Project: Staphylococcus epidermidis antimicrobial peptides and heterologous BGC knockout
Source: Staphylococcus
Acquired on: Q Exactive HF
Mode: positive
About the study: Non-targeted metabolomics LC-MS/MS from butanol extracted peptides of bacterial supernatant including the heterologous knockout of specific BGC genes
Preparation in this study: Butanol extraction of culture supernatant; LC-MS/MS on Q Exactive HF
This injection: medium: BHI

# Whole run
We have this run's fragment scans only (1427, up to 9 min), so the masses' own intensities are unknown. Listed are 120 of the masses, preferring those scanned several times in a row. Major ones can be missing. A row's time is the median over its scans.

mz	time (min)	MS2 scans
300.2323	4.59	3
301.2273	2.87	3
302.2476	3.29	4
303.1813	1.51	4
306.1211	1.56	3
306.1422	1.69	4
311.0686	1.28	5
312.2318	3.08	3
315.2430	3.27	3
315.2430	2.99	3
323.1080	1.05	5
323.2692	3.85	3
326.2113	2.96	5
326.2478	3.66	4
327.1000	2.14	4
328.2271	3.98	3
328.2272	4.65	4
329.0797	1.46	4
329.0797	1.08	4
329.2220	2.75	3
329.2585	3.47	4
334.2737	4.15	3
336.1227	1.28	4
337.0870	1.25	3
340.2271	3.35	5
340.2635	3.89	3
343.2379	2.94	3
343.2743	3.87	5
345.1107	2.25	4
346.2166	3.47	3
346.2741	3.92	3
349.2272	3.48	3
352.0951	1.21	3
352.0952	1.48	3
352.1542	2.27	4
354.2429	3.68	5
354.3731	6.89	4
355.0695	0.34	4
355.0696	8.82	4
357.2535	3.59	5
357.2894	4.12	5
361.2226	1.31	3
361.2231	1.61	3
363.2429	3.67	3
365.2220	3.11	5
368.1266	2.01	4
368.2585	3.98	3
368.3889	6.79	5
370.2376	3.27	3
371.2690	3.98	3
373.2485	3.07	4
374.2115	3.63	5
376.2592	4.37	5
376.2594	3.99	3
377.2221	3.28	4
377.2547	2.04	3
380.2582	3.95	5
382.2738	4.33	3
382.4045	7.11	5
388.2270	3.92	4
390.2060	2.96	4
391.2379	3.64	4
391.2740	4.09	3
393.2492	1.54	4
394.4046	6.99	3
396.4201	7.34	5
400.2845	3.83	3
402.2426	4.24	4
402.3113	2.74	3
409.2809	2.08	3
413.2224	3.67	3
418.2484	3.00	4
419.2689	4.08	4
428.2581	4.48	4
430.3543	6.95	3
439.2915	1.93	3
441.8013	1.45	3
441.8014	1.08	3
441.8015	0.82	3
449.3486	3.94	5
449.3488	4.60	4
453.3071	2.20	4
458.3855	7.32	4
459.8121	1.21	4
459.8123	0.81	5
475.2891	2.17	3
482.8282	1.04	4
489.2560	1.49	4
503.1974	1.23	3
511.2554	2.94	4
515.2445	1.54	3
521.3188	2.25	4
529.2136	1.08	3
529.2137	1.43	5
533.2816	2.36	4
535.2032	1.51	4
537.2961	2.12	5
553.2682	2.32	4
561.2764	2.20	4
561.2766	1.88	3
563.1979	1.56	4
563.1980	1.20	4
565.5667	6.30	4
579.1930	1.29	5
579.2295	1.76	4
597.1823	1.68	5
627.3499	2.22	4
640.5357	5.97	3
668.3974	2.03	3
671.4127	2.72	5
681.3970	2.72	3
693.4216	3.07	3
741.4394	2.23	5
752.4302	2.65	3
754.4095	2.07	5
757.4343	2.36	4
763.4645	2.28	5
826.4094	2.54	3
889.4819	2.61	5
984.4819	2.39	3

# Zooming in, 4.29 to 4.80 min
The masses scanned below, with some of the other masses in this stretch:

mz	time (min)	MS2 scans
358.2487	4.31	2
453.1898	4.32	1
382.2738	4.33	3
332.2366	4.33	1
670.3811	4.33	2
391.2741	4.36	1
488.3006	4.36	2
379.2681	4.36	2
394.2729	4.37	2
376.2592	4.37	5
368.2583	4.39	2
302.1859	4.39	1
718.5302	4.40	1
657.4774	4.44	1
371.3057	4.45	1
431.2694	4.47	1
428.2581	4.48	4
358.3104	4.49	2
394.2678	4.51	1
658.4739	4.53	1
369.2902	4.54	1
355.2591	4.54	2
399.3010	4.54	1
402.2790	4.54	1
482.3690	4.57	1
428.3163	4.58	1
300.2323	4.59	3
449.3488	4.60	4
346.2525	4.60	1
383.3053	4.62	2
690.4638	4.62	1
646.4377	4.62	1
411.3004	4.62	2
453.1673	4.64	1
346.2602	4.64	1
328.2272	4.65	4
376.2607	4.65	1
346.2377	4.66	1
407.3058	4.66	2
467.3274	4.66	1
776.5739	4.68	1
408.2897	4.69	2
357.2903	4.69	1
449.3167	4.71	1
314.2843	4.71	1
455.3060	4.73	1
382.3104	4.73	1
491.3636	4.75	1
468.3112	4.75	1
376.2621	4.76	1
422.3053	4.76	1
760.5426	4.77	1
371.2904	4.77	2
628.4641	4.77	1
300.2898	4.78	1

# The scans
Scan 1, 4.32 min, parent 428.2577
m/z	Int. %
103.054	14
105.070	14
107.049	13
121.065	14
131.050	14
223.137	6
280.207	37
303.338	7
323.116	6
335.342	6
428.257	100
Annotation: Formula candidates: C29H34NO2+ 0.65. The first would be C29H33NO2 as [M+H]+. Under C29H34NO2+: fragments: 280.207 C20H26N+, 131.050 C9H7O+, 121.065 C8H9O+, 107.049 C7H7O+, 105.070 C8H9+, 103.054 C8H7+.

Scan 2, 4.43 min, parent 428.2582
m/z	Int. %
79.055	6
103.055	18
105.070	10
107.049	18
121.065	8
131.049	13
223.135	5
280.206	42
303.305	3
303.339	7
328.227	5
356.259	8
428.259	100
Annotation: Level 4: C29H34NO2+.
Assigned peaks:
  m/z 428.259 C29H34NO2+ (precursor)
  m/z 280.206 C20H26N+
  m/z 131.049 C9H7O+
  m/z 121.065 C8H9O+
  m/z 107.049 C7H7O+
  m/z 105.070 C8H9+
  m/z 103.055 C8H7+
  m/z 79.055 C6H7+

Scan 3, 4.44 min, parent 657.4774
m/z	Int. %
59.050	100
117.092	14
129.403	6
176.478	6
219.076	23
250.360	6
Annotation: Likely PPG (11), CC(O)COC(C)COC(C)COC(C)COC(C)COC(C)COC(C)COC(C)COC(C)COC(C)COC(C)CO (C33H68O12, [M+H]+). This scan alone may not settle the call.
Ranked candidates for C33H68O12 [M+H]+:
  PPG (11), CC(O)COC(C)COC(C)COC(C)COC(C)COC(C)COC(C)COC(C)COC(C)COC(C)COC(C)CO 0.86
  none of these 0.14
Assigned peaks:
  m/z 117.092 C6H13O2+
  m/z 59.050 C3H7O+

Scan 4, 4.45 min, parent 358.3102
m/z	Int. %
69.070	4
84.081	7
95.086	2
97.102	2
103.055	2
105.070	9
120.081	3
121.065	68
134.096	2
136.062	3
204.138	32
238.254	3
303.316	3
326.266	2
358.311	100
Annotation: [M+H-H2O]+ of C24H41NO2; a weak lead is N-[2-(4-hydroxyphenyl)ethyl]hexadecanamide, CCCCCCCCCCCCCCCC(=O)NCCc1ccc(O)cc1 or something close to it.
Assigned peaks:
  m/z 358.311 C24H40NO+ (precursor)
  m/z 238.254 C16H32N+
  m/z 204.138 C13H18NO+
  m/z 121.065 C8H9O+
  m/z 105.070 C8H9+
  m/z 84.081 C5H10N+
  m/z 69.070 C5H9+

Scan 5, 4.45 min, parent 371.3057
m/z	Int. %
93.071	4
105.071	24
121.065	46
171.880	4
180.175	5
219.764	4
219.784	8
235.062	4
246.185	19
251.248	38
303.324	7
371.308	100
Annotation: Tentative composition C24H39N2O+.
Assigned peaks:
  m/z 371.308 C24H39N2O+ (precursor)
  m/z 251.248 C16H31N2+
  m/z 246.185 C16H24NO+
  m/z 180.175 C12H22N+
  m/z 121.065 C8H9O+
  m/z 105.071 C8H9+
  m/z 93.071 C7H9+

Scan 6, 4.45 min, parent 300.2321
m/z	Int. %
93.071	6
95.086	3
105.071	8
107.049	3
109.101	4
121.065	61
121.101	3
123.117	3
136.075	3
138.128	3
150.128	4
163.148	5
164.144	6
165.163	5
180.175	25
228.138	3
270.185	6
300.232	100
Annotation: The ion is C20H30NO+.
Assigned peaks:
  m/z 300.232 C20H30NO+ (precursor)
  m/z 228.138 C15H18NO+ loss of C5H12
  m/z 180.175 C12H22N+
  m/z 165.163 C12H21+
  m/z 164.144 C11H18N+
  m/z 163.148 C12H19+
  m/z 150.128 C10H16N+
  m/z 138.128 C9H16N+
  m/z 136.075 C8H10NO+
  m/z 123.117 C9H15+
  m/z 121.101 C9H13+
  m/z 121.065 C8H9O+
  m/z 109.101 C8H13+
  m/z 107.049 C7H7O+
  m/z 105.071 C8H9+
  m/z 95.086 C7H11+
  m/z 93.071 C7H9+

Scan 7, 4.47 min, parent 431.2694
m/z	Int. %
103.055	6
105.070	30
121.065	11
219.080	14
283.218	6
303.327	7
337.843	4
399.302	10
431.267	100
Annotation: Fragments with one fitting formula: 121.065 C8H9O+, 105.070 C8H9+, 103.055 C8H7+.

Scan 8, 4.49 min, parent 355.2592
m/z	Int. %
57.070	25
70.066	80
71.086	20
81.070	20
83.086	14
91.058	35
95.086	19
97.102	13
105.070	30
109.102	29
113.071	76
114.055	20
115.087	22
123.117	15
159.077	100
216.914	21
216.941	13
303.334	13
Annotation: The ion is C19H35N2O4+.
Assigned peaks:
  m/z 159.077 C6H11N2O3+
  m/z 123.117 C9H15+
  m/z 115.087 C5H11N2O+
  m/z 114.055 C5H8NO2+
  m/z 113.071 C5H9N2O+
  m/z 109.102 C8H13+
  m/z 105.070 C8H9+
  m/z 97.102 C7H13+
  m/z 95.086 C7H11+
  m/z 83.086 C6H11+
  m/z 81.070 C6H9+
  m/z 71.086 C5H11+
  m/z 70.066 C4H8N+
  m/z 57.070 C4H9+

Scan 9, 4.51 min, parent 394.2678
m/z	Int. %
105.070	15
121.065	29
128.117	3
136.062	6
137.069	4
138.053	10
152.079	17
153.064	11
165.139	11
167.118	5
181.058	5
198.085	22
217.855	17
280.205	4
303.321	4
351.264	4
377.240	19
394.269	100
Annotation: C19H37N3NaO4+; most likely C19H37N3O4 as [M+Na]+. No structure assigned.
Assigned peaks:
  m/z 394.269 C19H37N3NaO4+ (precursor)
  m/z 351.264 C18H36N2NaO3+ loss of HNCO
  m/z 198.085 C6H13N3NaO3+
  m/z 181.058 C6H10N2NaO3+
  m/z 167.118 C9H15N2O+
  m/z 165.139 C10H17N2+
  m/z 153.064 C5H10N2NaO2+
  m/z 152.079 C5H11N3NaO+
  m/z 138.053 C5H9NNaO2+
  m/z 137.069 C5H10N2NaO+
  m/z 136.062 C4H10NO4+
  m/z 121.065 C8H9O+
  m/z 105.070 C8H9+

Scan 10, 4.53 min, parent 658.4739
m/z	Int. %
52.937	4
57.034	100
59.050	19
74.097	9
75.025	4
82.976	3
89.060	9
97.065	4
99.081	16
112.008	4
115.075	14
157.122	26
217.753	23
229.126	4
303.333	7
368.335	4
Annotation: C32H68NO12+; most likely C32H64O12 as [M+NH4]+. No structure assigned.
Assigned peaks:
  m/z 157.122 C9H17O2+
  m/z 115.075 C6H11O2+
  m/z 99.081 C6H11O+
  m/z 89.060 C4H9O2+
  m/z 59.050 C3H7O+
  m/z 57.034 C3H5O+

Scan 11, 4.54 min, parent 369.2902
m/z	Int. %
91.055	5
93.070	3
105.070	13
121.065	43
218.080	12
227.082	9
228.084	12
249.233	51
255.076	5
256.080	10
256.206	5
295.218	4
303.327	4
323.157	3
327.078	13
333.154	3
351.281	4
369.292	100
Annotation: Tentative composition C24H37N2O+.
Assigned peaks:
  m/z 369.292 C24H37N2O+ (precursor)
  m/z 351.281 C24H35N2+ loss of H2O
  m/z 295.218 C20H27N2+ loss of C4H10O
  m/z 256.206 C18H26N+
  m/z 249.233 C16H29N2+
  m/z 121.065 C8H9O+
  m/z 105.070 C8H9+
  m/z 93.070 C7H9+
  m/z 91.055 C7H7+

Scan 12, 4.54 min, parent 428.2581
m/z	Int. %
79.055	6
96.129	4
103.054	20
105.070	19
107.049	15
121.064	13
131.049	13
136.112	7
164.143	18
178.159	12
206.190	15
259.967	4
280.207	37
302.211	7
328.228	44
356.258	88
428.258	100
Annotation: Fragments with one fitting formula: 136.112 C9H14N+, 107.049 C7H7O+, 105.070 C8H9+, 103.054 C8H7+, 79.055 C6H7+.

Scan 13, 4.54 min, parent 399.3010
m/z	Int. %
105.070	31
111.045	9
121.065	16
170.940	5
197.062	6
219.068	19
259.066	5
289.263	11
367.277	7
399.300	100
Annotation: Tentative composition C25H39N2O2+. This ion alone may not settle the call.
Assigned peaks:
  m/z 399.300 C25H39N2O2+ (precursor)
  m/z 121.065 C8H9O+
  m/z 111.045 C6H7O2+
  m/z 105.070 C8H9+

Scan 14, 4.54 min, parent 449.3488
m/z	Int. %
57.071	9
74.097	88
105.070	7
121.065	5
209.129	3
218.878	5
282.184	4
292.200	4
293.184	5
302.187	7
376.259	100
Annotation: Fragments with one fitting formula: 105.070 C8H9+, 74.097 C4H12N+. Formula candidates: C25H45N4O3+ 0.23.

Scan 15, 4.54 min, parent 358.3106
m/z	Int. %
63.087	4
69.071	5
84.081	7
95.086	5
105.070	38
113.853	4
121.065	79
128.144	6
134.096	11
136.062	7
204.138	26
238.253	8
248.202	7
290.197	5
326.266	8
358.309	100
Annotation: Fragments with one fitting formula: 136.062 C5H6N5+, 128.144 C8H18N+, 121.065 C8H9O+, 105.070 C8H9+, 95.086 C7H11+, 84.081 C5H10N+, 69.071 C5H9+.

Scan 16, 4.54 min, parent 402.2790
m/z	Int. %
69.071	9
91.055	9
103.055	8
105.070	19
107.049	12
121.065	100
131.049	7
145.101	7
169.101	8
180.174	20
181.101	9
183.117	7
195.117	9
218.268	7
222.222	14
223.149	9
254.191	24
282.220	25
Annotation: Formula candidates: C28H36NO+ 0.55. The first would be C28H35NO as [M+H]+. Under C28H36NO+: assigned ions: 254.191 C18H24N+, 223.149 C17H19+, 222.222 C15H28N+, 195.117 C15H15+, 183.117 C14H15+, 181.101 C14H13+, 180.174 C12H22N+, 169.101 C13H13+, 145.101 C11H13+, 131.049 C9H7O+, 121.065 C8H9O+, 107.049 C7H7O+, 105.070 C8H9+, 103.055 C8H7+, 91.055 C7H7+, 69.071 C5H9+.

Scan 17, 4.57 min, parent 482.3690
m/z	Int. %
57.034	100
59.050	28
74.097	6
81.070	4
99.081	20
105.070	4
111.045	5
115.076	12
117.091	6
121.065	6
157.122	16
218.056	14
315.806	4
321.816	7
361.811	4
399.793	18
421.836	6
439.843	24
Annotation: C24H52NO8+; most likely C24H48O8 as [M+NH4]+. No structure assigned. This scan alone may not settle the call.
Ranked candidates for C24H48O8 [M+NH4]+:
  C=CCOCC(C)OCC(C)OCC(C)OCC(C)OCC(C)OCC(C)OCC(C)O (in silico) 0.18
  none of these 0.82
Assigned peaks:
  m/z 157.122 C9H17O2+
  m/z 121.065 C8H9O+
  m/z 117.091 C6H13O2+
  m/z 115.076 C6H11O2+
  m/z 111.045 C6H7O2+
  m/z 105.070 C8H9+
  m/z 99.081 C6H11O+
  m/z 59.050 C3H7O+
  m/z 57.034 C3H5O+

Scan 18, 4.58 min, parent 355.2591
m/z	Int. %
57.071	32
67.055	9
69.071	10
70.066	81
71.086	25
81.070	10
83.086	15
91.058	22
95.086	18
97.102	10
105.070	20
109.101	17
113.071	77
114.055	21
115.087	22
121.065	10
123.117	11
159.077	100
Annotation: The ion is C19H35N2O4+.
Assigned peaks:
  m/z 159.077 C6H11N2O3+
  m/z 123.117 C9H15+
  m/z 121.065 C8H9O+
  m/z 115.087 C5H11N2O+
  m/z 114.055 C5H8NO2+
  m/z 113.071 C5H9N2O+
  m/z 109.101 C8H13+
  m/z 105.070 C8H9+
  m/z 97.102 C7H13+
  m/z 95.086 C7H11+
  m/z 83.086 C6H11+
  m/z 81.070 C6H9+
  m/z 71.086 C5H11+
  m/z 70.066 C4H8N+
  m/z 69.071 C5H9+
  m/z 67.055 C5H7+
  m/z 57.071 C4H9+

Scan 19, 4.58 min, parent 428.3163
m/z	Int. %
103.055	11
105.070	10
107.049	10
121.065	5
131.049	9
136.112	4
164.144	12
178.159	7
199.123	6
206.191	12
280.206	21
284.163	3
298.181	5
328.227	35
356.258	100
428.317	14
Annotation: The ion is C27H42NO3+.

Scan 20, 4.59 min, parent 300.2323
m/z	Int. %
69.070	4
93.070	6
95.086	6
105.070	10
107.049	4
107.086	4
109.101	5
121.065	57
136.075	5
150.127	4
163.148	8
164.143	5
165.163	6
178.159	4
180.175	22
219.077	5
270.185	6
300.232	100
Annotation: The ion is C20H30NO+.
Assigned peaks:
  m/z 300.232 C20H30NO+ (precursor)
  m/z 270.185 C18H24NO+ loss of C2H6
  m/z 180.175 C12H22N+
  m/z 178.159 C12H20N+
  m/z 164.143 C11H18N+
  m/z 163.148 C12H19+
  m/z 150.127 C10H16N+
  m/z 136.075 C8H10NO+
  m/z 121.065 C8H9O+
  m/z 109.101 C8H13+
  m/z 107.086 C8H11+
  m/z 107.049 C7H7O+
  m/z 105.070 C8H9+
  m/z 95.086 C7H11+
  m/z 93.070 C7H9+
  m/z 69.070 C5H9+

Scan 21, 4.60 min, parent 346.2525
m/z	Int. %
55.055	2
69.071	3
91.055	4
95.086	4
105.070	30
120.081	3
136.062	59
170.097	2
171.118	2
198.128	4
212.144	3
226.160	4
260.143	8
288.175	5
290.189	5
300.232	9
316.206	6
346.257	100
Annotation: Fragments with one fitting formula: 136.062 C5H6N5+, 105.070 C8H9+, 95.086 C7H11+, 91.055 C7H7+, 69.071 C5H9+. Commonly read as 136.062 (protonated adenine), though other structures fit.

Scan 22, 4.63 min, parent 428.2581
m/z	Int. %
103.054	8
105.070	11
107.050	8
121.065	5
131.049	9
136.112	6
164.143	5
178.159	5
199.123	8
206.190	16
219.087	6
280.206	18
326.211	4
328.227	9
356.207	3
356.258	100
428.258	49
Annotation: Formula candidates: C29H34NO2+ 0.74. Under C29H34NO2+: assigned product ions: 280.206 C20H26N+, 206.190 C14H24N+, 178.159 C12H20N+, 136.112 C9H14N+, 131.049 C9H7O+, 121.065 C8H9O+, 107.050 C7H7O+, 105.070 C8H9+, 103.054 C8H7+.

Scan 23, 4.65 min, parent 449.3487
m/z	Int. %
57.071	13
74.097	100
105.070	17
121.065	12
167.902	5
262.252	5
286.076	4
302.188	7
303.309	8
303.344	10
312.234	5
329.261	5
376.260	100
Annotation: Fragments with one fitting formula: 121.065 C8H9O+, 105.070 C8H9+, 74.097 C4H12N+. Formula candidates: C25H45N4O3+ 0.47.

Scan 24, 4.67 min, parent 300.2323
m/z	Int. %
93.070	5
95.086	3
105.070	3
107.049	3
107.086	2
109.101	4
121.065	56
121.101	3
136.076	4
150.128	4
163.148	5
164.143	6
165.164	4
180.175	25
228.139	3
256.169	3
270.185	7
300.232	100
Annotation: The ion is C20H30NO+.
Assigned peaks:
  m/z 300.232 C20H30NO+ (precursor)
  m/z 270.185 C18H24NO+ loss of C2H6
  m/z 256.169 C17H22NO+ loss of C3H8
  m/z 228.139 C15H18NO+ loss of C5H12
  m/z 180.175 C12H22N+
  m/z 165.164 C12H21+
  m/z 164.143 C11H18N+
  m/z 163.148 C12H19+
  m/z 150.128 C10H16N+
  m/z 136.076 C8H10NO+
  m/z 121.101 C9H13+
  m/z 121.065 C8H9O+
  m/z 109.101 C8H13+
  m/z 107.086 C8H11+
  m/z 107.049 C7H7O+
  m/z 105.070 C8H9+
  m/z 95.086 C7H11+
  m/z 93.070 C7H9+

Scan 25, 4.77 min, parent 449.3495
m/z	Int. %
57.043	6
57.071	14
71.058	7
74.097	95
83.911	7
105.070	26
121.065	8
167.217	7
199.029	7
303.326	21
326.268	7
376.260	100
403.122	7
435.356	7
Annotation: Fragments with one fitting formula: 121.065 C8H9O+, 105.070 C8H9+, 74.097 C4H12N+, 57.071 C4H9+.

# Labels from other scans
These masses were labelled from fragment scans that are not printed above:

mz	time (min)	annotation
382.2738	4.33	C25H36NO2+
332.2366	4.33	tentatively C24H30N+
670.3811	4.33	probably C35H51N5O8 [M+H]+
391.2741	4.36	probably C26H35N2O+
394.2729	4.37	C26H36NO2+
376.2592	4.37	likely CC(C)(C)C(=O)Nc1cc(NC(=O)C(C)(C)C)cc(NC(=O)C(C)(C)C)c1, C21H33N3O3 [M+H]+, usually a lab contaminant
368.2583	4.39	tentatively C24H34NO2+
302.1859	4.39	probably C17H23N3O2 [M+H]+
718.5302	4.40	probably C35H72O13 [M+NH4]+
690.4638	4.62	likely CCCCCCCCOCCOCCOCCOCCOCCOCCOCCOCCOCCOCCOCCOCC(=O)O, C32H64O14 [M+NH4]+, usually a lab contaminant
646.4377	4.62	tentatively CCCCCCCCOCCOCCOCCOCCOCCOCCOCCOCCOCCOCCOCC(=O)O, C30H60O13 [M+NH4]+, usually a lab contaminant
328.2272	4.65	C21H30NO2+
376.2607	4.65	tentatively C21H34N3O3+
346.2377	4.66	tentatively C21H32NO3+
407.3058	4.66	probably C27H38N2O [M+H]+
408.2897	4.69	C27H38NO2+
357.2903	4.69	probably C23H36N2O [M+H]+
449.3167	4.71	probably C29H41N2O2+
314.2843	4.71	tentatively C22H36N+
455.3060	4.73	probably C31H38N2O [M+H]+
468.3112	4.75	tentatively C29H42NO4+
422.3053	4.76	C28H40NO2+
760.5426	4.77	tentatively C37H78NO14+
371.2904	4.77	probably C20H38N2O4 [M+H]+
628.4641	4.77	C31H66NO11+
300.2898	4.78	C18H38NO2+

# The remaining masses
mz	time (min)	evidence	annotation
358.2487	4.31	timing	probably [M+H-H2O]+ of the molecule that gives 376.2592 (C21H33N3O3), usually a lab contaminant
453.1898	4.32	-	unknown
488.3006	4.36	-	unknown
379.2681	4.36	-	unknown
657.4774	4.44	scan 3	likely PPG (11), C33H68O12 [M+H]+, usually a lab contaminant
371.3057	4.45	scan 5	tentatively C24H39N2O+
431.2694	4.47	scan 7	unknown
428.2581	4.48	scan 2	C29H34NO2+
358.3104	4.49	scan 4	tentatively N-[2-(4-hydroxyphenyl)ethyl]hexadecanamide or an isomer, C24H41NO2 [M+H-H2O]+
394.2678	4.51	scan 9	probably C19H37N3O4 [M+Na]+
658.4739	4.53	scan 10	probably C32H64O12 [M+NH4]+
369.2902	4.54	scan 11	tentatively C24H37N2O+
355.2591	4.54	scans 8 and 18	C19H35N2O4+
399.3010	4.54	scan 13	tentatively C25H39N2O2+
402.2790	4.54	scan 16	unknown
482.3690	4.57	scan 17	probably C24H48O8 [M+NH4]+
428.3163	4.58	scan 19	probably C27H42NO3+
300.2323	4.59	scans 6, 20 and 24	C20H30NO+
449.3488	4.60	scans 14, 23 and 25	unknown
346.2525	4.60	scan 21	unknown
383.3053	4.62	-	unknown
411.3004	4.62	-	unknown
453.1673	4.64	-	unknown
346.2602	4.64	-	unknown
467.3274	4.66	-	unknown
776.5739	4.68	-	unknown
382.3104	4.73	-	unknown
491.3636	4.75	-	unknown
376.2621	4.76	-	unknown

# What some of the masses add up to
- At 4.37 min, 2 masses probably come from one molecule, likely CC(C)(C)C(=O)Nc1cc(NC(=O)C(C)(C)C)cc(NC(=O)C(C)(C)C)c1 (C21H33N3O3), usually a lab contaminant: 376.2592 [M+H]+ and 358.2487 [M+H-H2O]+.